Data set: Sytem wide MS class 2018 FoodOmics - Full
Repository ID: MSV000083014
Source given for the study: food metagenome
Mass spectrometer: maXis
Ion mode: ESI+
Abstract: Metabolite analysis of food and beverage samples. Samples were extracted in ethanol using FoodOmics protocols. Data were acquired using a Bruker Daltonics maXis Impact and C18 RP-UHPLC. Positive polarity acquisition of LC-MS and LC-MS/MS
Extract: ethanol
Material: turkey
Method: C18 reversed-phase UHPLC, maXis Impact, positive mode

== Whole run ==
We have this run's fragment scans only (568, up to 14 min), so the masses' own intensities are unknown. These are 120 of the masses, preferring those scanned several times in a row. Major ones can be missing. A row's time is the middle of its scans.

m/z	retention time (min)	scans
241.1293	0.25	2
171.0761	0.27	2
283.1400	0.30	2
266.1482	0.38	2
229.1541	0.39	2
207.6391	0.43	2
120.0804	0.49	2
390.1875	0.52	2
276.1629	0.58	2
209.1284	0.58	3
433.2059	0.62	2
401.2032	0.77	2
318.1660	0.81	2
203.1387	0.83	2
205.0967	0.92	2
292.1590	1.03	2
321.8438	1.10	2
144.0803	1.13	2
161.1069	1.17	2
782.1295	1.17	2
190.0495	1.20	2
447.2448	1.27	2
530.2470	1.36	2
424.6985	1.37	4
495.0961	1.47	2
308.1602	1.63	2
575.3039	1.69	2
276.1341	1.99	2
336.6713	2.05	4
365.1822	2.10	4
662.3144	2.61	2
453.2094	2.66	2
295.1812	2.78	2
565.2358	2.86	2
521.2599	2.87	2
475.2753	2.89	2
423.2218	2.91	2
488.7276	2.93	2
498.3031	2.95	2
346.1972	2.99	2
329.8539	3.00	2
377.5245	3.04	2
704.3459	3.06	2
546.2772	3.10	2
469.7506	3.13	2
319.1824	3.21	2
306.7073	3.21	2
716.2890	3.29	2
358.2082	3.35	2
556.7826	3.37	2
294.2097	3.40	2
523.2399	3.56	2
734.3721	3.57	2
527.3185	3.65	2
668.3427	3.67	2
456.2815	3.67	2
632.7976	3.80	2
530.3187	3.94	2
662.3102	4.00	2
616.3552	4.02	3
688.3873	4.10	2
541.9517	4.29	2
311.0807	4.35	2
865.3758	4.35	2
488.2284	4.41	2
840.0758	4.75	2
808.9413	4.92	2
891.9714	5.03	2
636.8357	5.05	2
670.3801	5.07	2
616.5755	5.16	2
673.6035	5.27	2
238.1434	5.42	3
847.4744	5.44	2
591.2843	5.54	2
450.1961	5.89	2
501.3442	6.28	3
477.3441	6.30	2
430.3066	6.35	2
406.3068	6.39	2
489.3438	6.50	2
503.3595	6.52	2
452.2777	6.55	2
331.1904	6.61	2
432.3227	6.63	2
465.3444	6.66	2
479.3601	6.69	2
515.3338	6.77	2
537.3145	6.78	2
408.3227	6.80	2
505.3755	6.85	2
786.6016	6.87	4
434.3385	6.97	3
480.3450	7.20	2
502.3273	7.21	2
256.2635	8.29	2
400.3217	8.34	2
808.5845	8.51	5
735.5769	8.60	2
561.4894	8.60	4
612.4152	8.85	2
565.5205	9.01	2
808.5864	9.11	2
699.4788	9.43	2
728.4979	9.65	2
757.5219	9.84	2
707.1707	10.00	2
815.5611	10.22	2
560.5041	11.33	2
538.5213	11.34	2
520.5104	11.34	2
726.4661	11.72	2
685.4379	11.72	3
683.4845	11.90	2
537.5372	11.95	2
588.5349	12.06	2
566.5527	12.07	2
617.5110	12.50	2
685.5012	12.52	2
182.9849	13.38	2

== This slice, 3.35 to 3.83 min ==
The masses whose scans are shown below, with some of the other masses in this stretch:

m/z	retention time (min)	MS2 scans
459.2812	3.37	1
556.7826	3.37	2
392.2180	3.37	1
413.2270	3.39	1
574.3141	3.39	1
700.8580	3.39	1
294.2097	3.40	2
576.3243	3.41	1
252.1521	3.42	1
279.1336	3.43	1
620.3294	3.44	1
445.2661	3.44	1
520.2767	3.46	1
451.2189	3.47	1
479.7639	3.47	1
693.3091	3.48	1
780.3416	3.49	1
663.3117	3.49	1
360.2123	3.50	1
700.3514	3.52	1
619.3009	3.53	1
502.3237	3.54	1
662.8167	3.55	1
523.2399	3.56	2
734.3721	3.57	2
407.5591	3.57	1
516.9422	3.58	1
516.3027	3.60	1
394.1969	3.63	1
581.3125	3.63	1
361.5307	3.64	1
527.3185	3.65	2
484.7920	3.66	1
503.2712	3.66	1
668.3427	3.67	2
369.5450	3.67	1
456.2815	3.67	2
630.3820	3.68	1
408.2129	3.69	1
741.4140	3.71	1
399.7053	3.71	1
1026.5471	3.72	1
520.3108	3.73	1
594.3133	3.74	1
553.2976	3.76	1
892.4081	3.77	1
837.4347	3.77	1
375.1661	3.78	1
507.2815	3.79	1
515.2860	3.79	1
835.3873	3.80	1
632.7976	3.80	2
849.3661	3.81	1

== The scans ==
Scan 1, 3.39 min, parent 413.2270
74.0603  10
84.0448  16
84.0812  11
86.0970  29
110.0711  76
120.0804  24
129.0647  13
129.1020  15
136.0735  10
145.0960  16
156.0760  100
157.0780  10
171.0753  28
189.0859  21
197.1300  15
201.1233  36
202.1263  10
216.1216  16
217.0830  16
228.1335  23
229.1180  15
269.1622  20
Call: By mass alone: 145.0960 C6H13N2O2+, 120.0804 C8H10N+, 86.0970 C5H12N+, 84.0812 C5H10N+, 84.0448 C4H6NO+, 74.0603 C3H8NO+. Formula candidates: C19H30N6NaO3+, score 0.36.

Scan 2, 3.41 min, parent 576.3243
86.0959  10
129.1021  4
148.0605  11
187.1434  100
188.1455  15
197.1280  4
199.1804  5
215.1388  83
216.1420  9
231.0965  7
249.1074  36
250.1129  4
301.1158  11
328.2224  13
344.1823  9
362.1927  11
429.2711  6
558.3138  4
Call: Ion formula probably C25H46N5O10+. Confidence 0.72.
Chance of each structure for C25H45N5O10 [M+H]+: CCC(C)C(NC(=O)C(NC(=O)C(CCC(=O)O)NC(=O)C(NC(=O)C(N)C(C)O)C(C)CC)C(C)O)C(=O)O (in silico): 0.09; CCC(C)C(NC(=O)C(N)CC(C)C)C(=O)NC(C(=O)NC(C(=O)NC(CCC(=O)O)C(=O)O)C(C)O)C(C)O (in silico): 0.06; not listed: 0.85
Fragment ions: 86.0959 = C5H12N+; 187.1434 = C9H19N2O2+; 197.1280 = C10H17N2O2+; 199.1804 = C11H23N2O+; 215.1388 = C10H19N2O3+; 231.0965 = C9H15N2O5+; 249.1074 = C9H17N2O6+; 328.2224 = C16H30N3O4+; 344.1823 = C15H26N3O6+; 362.1927 = C15H28N3O7+; 558.3138 = C25H44N5O9+ loss of H2O

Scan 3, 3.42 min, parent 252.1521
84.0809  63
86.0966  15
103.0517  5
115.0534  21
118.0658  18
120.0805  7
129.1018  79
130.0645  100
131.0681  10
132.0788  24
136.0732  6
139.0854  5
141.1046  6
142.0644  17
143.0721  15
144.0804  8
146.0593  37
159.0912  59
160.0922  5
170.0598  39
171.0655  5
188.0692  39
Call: By mass alone: 120.0805 C8H10N+, 118.0658 C8H8N+, 86.0966 C5H12N+, 84.0809 C5H10N+.

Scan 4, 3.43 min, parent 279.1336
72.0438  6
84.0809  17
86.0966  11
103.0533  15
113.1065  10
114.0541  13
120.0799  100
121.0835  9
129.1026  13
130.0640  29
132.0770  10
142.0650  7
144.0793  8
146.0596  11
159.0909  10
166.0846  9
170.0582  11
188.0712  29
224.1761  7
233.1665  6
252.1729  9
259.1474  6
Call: Ion formula probably C14H19N2O4+. This ion alone may not settle the call. Confidence 0.73.
Fragment ions: 72.0438 = C3H6NO+; 84.0809 = C5H10N+ loss of C9H9NO4; 86.0966 = C5H12N+ loss of C9H7NO4; 103.0533 = C8H7+ loss of C6H12N2O4; 113.1065 = C6H13N2+ loss of C8H6O4; 114.0541 = C5H8NO2+ loss of C9H11NO2; 120.0799 = C8H10N+ loss of C6H9NO4; 130.0640 = C9H8N+ loss of C5H11NO4; 142.0650 = C10H8N+ loss of C4H11NO4; 144.0793 = C10H10N+ loss of C4H9NO4; 146.0596 = C9H8NO+ loss of C5H11NO3; 159.0909 = C10H11N2+ loss of C4H8O4; 166.0846 = C9H12NO2+ loss of C5H7NO2; 170.0582 = C11H8NO+; 188.0712 = C11H10NO2+ loss of C3H9NO2

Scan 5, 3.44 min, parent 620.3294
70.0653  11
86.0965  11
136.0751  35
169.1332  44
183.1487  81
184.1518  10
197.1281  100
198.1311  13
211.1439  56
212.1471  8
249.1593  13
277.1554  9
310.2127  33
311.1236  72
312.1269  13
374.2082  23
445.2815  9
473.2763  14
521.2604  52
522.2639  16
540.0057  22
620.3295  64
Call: Likely formula C30H45N5O9 ([M+H]+, ion C30H46N5O9+). This scan alone may not settle the call. Confidence 0.92.
Chance of each structure for C30H45N5O9 [M+H]+: CC(C)CC(NC(=O)C1CCCN1C(=O)C(N)C(C)C)C(=O)NC(Cc1ccc(O)cc1)C(=O)NC(CCC(=O)O)C(=O)O (in silico): 0.08; CCC(C)C(NC(=O)C1CCCN1C(=O)C(N)C(C)C)C(=O)NC(Cc1ccc(O)cc1)C(=O)NC(CCC(=O)O)C(=O)O (in silico): 0.05; not listed: 0.87
Fragment ions: 70.0653 = C4H8N+; 86.0965 = C5H12N+; 136.0751 = C8H10NO+; 169.1332 = C9H17N2O+; 183.1487 = C10H19N2O+; 197.1281 = C10H17N2O2+; 211.1439 = C11H19N2O2+; 249.1593 = C14H21N2O2+; 277.1554 = C15H21N2O3+; 310.2127 = C16H28N3O3+; 311.1236 = C14H19N2O6+; 374.2082 = C20H28N3O4+; 521.2604 = C25H37N4O8+ loss of C5H9NO; 620.3295 = C30H46N5O9+ precursor

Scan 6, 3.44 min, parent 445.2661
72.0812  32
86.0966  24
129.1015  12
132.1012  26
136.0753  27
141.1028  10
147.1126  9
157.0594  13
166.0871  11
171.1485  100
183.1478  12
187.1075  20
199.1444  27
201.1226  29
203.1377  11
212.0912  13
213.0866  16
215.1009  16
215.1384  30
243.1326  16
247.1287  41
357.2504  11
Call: Likely formula C20H36N4O7 ([M+H]+, ion C20H37N4O7+). Confidence 0.94.
Chance of each structure for C20H36N4O7 [M+H]+: CC(C)CC(NC(=O)C(CC(=O)O)NC(=O)C(NC(=O)C(N)C(C)C)C(C)C)C(=O)O (in silico): 0.16; CCC(C)C(NC(=O)C(CC(=O)O)NC(=O)C(NC(=O)C(N)C(C)C)C(C)C)C(=O)O (in silico): 0.05; not listed: 0.79
Fragment ions: 72.0812 = C4H10N+; 86.0966 = C5H12N+; 132.1012 = C6H14NO2+; 136.0753 = C8H10NO+; 141.1028 = C7H13N2O+; 147.1126 = C6H15N2O2+; 157.0594 = C6H9N2O3+; 166.0871 = C9H12NO2+; 171.1485 = C9H19N2O+; 183.1478 = C10H19N2O+; 187.1075 = C8H15N2O3+; 199.1444 = C10H19N2O2+; 201.1226 = C9H17N2O3+; 203.1377 = C9H19N2O3+; 212.0912 = C10H14NO4+; 213.0866 = C9H13N2O4+; 215.1009 = C9H15N2O4+; 215.1384 = C10H19N2O3+; 243.1326 = C11H19N2O4+; 247.1287 = C10H19N2O5+ loss of C10H18N2O2; 357.2504 = C17H33N4O4+ loss of C3H4O3

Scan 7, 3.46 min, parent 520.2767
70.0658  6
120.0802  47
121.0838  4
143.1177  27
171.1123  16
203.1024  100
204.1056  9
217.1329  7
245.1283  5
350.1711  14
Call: Likely formula C25H37N5O7 ([M+H]+, ion C25H38N5O7+). Confidence 1.00.
Fragment ions: 70.0658 = C4H8N+; 120.0802 = C8H10N+; 143.1177 = C7H15N2O+; 171.1123 = C8H15N2O2+; 203.1024 = C8H15N2O4+; 217.1329 = C13H17N2O+; 245.1283 = C14H17N2O2+; 350.1711 = C17H24N3O5+ loss of C8H14N2O2

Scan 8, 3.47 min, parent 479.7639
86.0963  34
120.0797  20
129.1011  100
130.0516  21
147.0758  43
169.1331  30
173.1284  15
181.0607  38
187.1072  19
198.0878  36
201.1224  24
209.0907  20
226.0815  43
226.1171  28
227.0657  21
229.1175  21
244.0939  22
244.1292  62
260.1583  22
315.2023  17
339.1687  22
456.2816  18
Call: By mass alone: 86.0963 C5H12N+.

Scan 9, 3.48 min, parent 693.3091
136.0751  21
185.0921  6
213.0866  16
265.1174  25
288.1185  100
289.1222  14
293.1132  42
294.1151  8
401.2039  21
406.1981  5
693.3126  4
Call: Likely formula C31H44N6O12 ([M+H]+, ion C31H45N6O12+). Confidence 0.97.
Fragment ions: 136.0751 = C8H10NO+; 185.0921 = C8H13N2O3+; 288.1185 = C11H18N3O6+; 693.3126 = C31H45N6O12+ precursor

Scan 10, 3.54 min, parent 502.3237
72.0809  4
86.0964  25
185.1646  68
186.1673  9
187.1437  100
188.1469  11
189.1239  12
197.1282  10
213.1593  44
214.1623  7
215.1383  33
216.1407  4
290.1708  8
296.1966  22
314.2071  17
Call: Likely formula C23H43N5O7 ([M+H]+, ion C23H44N5O7+). Confidence 1.00.
Fragment ions: 72.0809 = C4H10N+; 86.0964 = C5H12N+; 185.1646 = C10H21N2O+; 187.1437 = C9H19N2O2+; 189.1239 = C8H17N2O3+; 197.1282 = C10H17N2O2+; 213.1593 = C11H21N2O2+; 215.1383 = C10H19N2O3+; 290.1708 = C12H24N3O5+; 296.1966 = C15H26N3O3+; 314.2071 = C15H28N3O4+ loss of C8H16N2O3

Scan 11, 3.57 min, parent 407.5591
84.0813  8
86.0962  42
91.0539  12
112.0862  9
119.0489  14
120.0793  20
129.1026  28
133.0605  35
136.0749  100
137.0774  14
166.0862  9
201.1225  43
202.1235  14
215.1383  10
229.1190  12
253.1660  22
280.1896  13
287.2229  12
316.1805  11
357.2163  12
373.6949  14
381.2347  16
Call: By mass alone: 91.0539 C7H7+, 86.0962 C5H12N+, 84.0813 C5H10N+.

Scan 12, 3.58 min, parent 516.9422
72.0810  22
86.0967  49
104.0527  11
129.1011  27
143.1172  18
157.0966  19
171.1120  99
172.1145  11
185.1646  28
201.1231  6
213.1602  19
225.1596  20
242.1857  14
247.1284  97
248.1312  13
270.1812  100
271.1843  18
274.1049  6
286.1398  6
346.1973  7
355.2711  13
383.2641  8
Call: By mass alone: 86.0967 C5H12N+, 72.0810 C4H10N+.

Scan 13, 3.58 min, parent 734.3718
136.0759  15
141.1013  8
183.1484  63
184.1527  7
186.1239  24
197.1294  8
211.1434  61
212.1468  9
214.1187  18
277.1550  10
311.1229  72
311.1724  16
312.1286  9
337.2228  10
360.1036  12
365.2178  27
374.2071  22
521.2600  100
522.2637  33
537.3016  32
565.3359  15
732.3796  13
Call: Likely formula C34H51N7O11 ([M+H]+, ion C34H52N7O11+). Confidence 0.93.
Fragment ions: 136.0759 = C8H10NO+; 141.1013 = C7H13N2O+; 183.1484 = C10H19N2O+; 186.1239 = C8H16N3O2+; 197.1294 = C10H17N2O2+; 211.1434 = C11H19N2O2+; 214.1187 = C9H16N3O3+; 277.1550 = C15H21N2O3+

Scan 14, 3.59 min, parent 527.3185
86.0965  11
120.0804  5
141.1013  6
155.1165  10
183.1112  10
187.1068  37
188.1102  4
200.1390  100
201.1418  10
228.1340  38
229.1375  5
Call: Likely formula C24H42N6O7 ([M+H]+, ion C24H43N6O7+). Confidence 0.95.
Fragment ions: 86.0965 = C5H12N+; 120.0804 = C8H10N+; 141.1013 = C7H13N2O+; 155.1165 = C8H15N2O+; 187.1068 = C8H15N2O3+; 200.1390 = C9H18N3O2+; 228.1340 = C10H18N3O3+

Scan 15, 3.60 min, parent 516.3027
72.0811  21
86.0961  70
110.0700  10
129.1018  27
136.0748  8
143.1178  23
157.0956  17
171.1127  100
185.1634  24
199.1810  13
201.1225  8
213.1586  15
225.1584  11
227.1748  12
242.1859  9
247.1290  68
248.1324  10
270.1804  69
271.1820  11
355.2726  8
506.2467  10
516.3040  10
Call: Likely formula C23H41N5O8 ([M+H]+, ion C23H42N5O8+). Confidence 0.98.
Fragment ions: 72.0811 = C4H10N+; 86.0961 = C5H12N+; 110.0700 = C5H8N3+; 136.0748 = C8H10NO+; 143.1178 = C7H15N2O+; 171.1127 = C8H15N2O2+; 185.1634 = C10H21N2O+; 199.1810 = C11H23N2O+; 201.1225 = C9H17N2O3+; 213.1586 = C11H21N2O2+; 225.1584 = C12H21N2O2+; 227.1748 = C12H23N2O2+; 242.1859 = C12H24N3O2+; 247.1290 = C10H19N2O5+; 270.1804 = C13H24N3O3+; 516.3040 = C23H42N5O8+ precursor

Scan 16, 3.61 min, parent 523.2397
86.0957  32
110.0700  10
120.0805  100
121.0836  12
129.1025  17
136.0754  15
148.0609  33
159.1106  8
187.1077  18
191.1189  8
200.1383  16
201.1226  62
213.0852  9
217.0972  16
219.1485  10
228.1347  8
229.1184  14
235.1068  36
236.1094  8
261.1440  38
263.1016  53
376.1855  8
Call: Likely formula C24H34N4O9 ([M+H]+, ion C24H35N4O9+). Confidence 0.90.
Chance of each structure for C24H34N4O9 [M+H]+: CC(C)CC(NC(=O)C(CC(=O)O)NC(=O)C(N)Cc1ccccc1)C(=O)NC(CCC(=O)O)C(=O)O (in silico): 0.16; not listed: 0.84
Fragment ions: 86.0957 = C5H12N+; 110.0700 = C5H8N3+; 120.0805 = C8H10N+; 136.0754 = C8H10NO+; 148.0609 = C5H10NO4+; 187.1077 = C8H15N2O3+; 191.1189 = C11H15N2O+; 200.1383 = C9H18N3O2+; 201.1226 = C9H17N2O3+; 213.0852 = C9H13N2O4+; 217.0972 = C12H13N2O2+; 219.1485 = C13H19N2O+; 228.1347 = C10H18N3O3+; 229.1184 = C10H17N2O4+; 235.1068 = C12H15N2O3+; 261.1440 = C11H21N2O5+; 263.1016 = C13H15N2O4+; 376.1855 = C19H26N3O5+ loss of C5H9NO4

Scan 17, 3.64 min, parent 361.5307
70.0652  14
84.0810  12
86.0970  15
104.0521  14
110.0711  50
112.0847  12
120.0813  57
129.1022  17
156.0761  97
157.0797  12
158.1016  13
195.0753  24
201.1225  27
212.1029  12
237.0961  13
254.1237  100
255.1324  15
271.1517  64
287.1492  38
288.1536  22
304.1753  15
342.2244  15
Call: By mass alone: 120.0813 C8H10N+, 86.0970 C5H12N+, 84.0810 C5H10N+, 70.0652 C4H8N+.

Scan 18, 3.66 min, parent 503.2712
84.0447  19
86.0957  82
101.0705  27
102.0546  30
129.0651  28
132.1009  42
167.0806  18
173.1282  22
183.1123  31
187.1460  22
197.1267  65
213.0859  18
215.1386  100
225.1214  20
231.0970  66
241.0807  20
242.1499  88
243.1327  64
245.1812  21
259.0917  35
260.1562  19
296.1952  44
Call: Likely formula C22H38N4O9 ([M+H]+, ion C22H39N4O9+). Confidence 0.94.
Fragment ions: 84.0447 = C4H6NO+; 86.0957 = C5H12N+; 101.0705 = C4H9N2O+; 102.0546 = C4H8NO2+; 129.0651 = C5H9N2O2+; 132.1009 = C6H14NO2+; 167.0806 = C8H11N2O2+; 173.1282 = C8H17N2O2+; 183.1123 = C9H15N2O2+; 197.1267 = C10H17N2O2+; 213.0859 = C9H13N2O4+; 215.1386 = C10H19N2O3+; 225.1214 = C11H17N2O3+; 231.0970 = C9H15N2O5+; 241.0807 = C10H13N2O5+; 242.1499 = C11H20N3O3+; 243.1327 = C11H19N2O4+; 259.0917 = C10H15N2O6+; 296.1952 = C15H26N3O3+

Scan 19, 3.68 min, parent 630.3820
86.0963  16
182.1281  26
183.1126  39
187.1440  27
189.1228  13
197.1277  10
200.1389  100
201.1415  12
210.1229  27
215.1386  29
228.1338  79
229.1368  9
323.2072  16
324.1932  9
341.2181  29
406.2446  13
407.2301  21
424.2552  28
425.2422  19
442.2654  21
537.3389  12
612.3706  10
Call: Likely formula C28H51N7O9 ([M+H]+, ion C28H52N7O9+). Confidence 0.92.
Fragment ions: 86.0963 = C5H12N+; 182.1281 = C9H16N3O+; 183.1126 = C9H15N2O2+; 187.1440 = C9H19N2O2+; 189.1228 = C8H17N2O3+; 197.1277 = C10H17N2O2+; 200.1389 = C9H18N3O2+; 210.1229 = C10H16N3O2+; 215.1386 = C10H19N2O3+; 228.1338 = C10H18N3O3+; 425.2422 = C25H33N2O4+; 537.3389 = C26H45N6O6+ loss of C2H7NO3; 612.3706 = C28H50N7O8+ loss of H2O

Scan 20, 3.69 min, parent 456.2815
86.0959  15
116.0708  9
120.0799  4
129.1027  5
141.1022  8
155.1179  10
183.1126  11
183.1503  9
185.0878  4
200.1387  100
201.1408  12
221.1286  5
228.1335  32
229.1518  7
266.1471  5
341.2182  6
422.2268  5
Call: Likely formula C21H37N5O6 ([M+H]+, ion C21H38N5O6+). Confidence 0.96.
Chance of each structure for C21H37N5O6 [M+H]+: CC(C)CC(NC(=O)C(N)CC(N)=O)C(=O)NC(CC(C)C)C(=O)N1CCCC1C(=O)O (in silico): 0.05; CCC(C)C(NC(=O)C(N)CC(N)=O)C(=O)NC(CC(C)C)C(=O)N1CCCC1C(=O)O (in silico): 0.04; CCC(C)C(NC(=O)C(CC(C)C)NC(=O)C(N)CC(N)=O)C(=O)N1CCCC1C(=O)O (in silico): 0.03; not listed: 0.88
Fragment ions: 86.0959 = C5H12N+; 116.0708 = C5H10NO2+; 120.0799 = C8H10N+; 141.1022 = C7H13N2O+; 155.1179 = C8H15N2O+; 183.1126 = C9H15N2O2+; 183.1503 = C10H19N2O+; 200.1387 = C9H18N3O2+; 221.1286 = C12H17N2O2+; 228.1335 = C10H18N3O3+; 341.2182 = C16H29N4O4+ loss of C5H9NO2

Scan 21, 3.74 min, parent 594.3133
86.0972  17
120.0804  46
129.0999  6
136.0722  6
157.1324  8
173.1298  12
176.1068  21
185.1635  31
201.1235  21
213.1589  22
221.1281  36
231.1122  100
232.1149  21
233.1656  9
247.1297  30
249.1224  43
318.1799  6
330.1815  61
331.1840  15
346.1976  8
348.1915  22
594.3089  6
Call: By mass alone: 120.0804 C8H10N+, 86.0972 C5H12N+.

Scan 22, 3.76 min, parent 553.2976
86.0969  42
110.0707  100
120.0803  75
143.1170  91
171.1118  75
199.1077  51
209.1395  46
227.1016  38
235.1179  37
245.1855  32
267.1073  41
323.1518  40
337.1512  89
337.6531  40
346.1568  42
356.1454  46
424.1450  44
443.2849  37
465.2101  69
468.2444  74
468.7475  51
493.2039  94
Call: By mass alone: 120.0803 C8H10N+, 86.0969 C5H12N+.

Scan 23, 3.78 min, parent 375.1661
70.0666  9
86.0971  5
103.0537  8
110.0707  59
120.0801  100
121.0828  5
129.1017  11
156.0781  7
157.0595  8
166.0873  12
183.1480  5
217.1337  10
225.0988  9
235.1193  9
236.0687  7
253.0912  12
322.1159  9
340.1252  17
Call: By mass alone: 103.0537 C8H7+. Formula candidates: C18H23N4O5+, score 0.19.

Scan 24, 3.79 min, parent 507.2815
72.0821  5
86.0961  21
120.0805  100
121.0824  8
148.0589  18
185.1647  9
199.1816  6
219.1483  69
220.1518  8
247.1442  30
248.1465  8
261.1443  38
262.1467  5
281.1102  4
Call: Likely formula C25H38N4O7 ([M+H]+, ion C25H39N4O7+). Confidence 0.98. Likely class: Polypeptides.
Chance of each structure for C25H38N4O7 [M+H]+: CC(C)CC(NC(=O)C(NC(=O)C(N)Cc1ccccc1)C(C)C)C(=O)NC(CCC(=O)O)C(=O)O (in silico): 0.18; CCC(C)C(NC(=O)C(NC(=O)C(N)Cc1ccccc1)C(C)C)C(=O)NC(CCC(=O)O)C(=O)O (in silico): 0.03; not listed: 0.79
Fragment ions: 86.0961 = C5H12N+; 120.0805 = C8H10N+; 185.1647 = C10H21N2O+; 199.1816 = C11H23N2O+; 219.1483 = C13H19N2O+; 247.1442 = C14H19N2O2+; 261.1443 = C11H21N2O5+

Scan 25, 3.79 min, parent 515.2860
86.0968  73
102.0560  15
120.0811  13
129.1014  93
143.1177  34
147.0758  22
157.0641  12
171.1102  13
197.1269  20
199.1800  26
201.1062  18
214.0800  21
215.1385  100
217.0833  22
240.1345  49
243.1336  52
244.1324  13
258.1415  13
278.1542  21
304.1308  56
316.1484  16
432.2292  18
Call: By mass alone: 120.0811 C8H10N+, 102.0560 C4H8NO2+, 86.0968 C5H12N+.

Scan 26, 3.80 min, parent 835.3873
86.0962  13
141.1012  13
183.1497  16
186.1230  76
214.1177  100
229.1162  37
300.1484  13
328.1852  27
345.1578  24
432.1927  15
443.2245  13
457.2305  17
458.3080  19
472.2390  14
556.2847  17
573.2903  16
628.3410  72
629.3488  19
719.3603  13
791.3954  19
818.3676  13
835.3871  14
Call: Mass differences fit CO2 to 791.3954. By mass alone: 86.0962 C5H12N+.

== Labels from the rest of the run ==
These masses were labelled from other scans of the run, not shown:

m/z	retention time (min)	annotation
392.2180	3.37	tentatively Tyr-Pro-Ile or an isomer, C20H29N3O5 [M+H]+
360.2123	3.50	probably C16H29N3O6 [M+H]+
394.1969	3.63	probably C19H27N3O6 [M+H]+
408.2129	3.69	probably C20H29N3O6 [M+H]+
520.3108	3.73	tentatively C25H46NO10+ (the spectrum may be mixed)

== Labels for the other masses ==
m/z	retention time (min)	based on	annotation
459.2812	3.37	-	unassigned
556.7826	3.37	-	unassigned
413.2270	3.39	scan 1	unassigned
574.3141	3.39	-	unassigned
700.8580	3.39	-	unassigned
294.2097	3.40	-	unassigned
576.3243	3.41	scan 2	tentatively C25H46N5O10+
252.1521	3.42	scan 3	unassigned
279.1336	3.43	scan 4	tentatively C14H19N2O4+
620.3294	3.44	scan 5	probably C30H45N5O9 [M+H]+
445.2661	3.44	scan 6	probably C20H36N4O7 [M+H]+
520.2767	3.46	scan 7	probably C25H37N5O7 [M+H]+
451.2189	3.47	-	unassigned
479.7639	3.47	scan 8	unassigned
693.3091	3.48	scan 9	probably C31H44N6O12 [M+H]+
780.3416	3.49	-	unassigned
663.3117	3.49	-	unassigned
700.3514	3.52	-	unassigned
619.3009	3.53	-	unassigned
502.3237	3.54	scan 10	probably C23H43N5O7 [M+H]+
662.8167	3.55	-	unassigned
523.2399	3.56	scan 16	probably C24H34N4O9 [M+H]+
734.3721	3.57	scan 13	probably C34H51N7O11 [M+H]+
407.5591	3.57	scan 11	unassigned
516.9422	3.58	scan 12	unassigned
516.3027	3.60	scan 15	probably C23H41N5O8 [M+H]+
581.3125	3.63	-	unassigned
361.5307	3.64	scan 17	unassigned
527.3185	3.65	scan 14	probably C24H42N6O7 [M+H]+
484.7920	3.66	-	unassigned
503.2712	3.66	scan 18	probably C22H38N4O9 [M+H]+
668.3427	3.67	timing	probably [M+K]+ of the molecule that gives 630.3820 (C28H51N7O9)
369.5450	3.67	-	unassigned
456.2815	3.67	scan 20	probably C21H37N5O6 [M+H]+
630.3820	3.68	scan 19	probably C28H51N7O9 [M+H]+
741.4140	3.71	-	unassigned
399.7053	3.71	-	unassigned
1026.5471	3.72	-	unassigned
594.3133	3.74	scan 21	unassigned
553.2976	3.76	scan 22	unassigned
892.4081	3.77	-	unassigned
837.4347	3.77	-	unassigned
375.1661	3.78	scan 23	unassigned
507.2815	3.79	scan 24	probably C25H38N4O7 [M+H]+
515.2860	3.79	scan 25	unassigned
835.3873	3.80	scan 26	unassigned
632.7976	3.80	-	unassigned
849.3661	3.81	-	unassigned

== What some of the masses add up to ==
- At 3.68 min, 2 masses probably come from one molecule, C28H51N7O9: 630.3820 [M+H]+ and 668.3427 [M+K]+.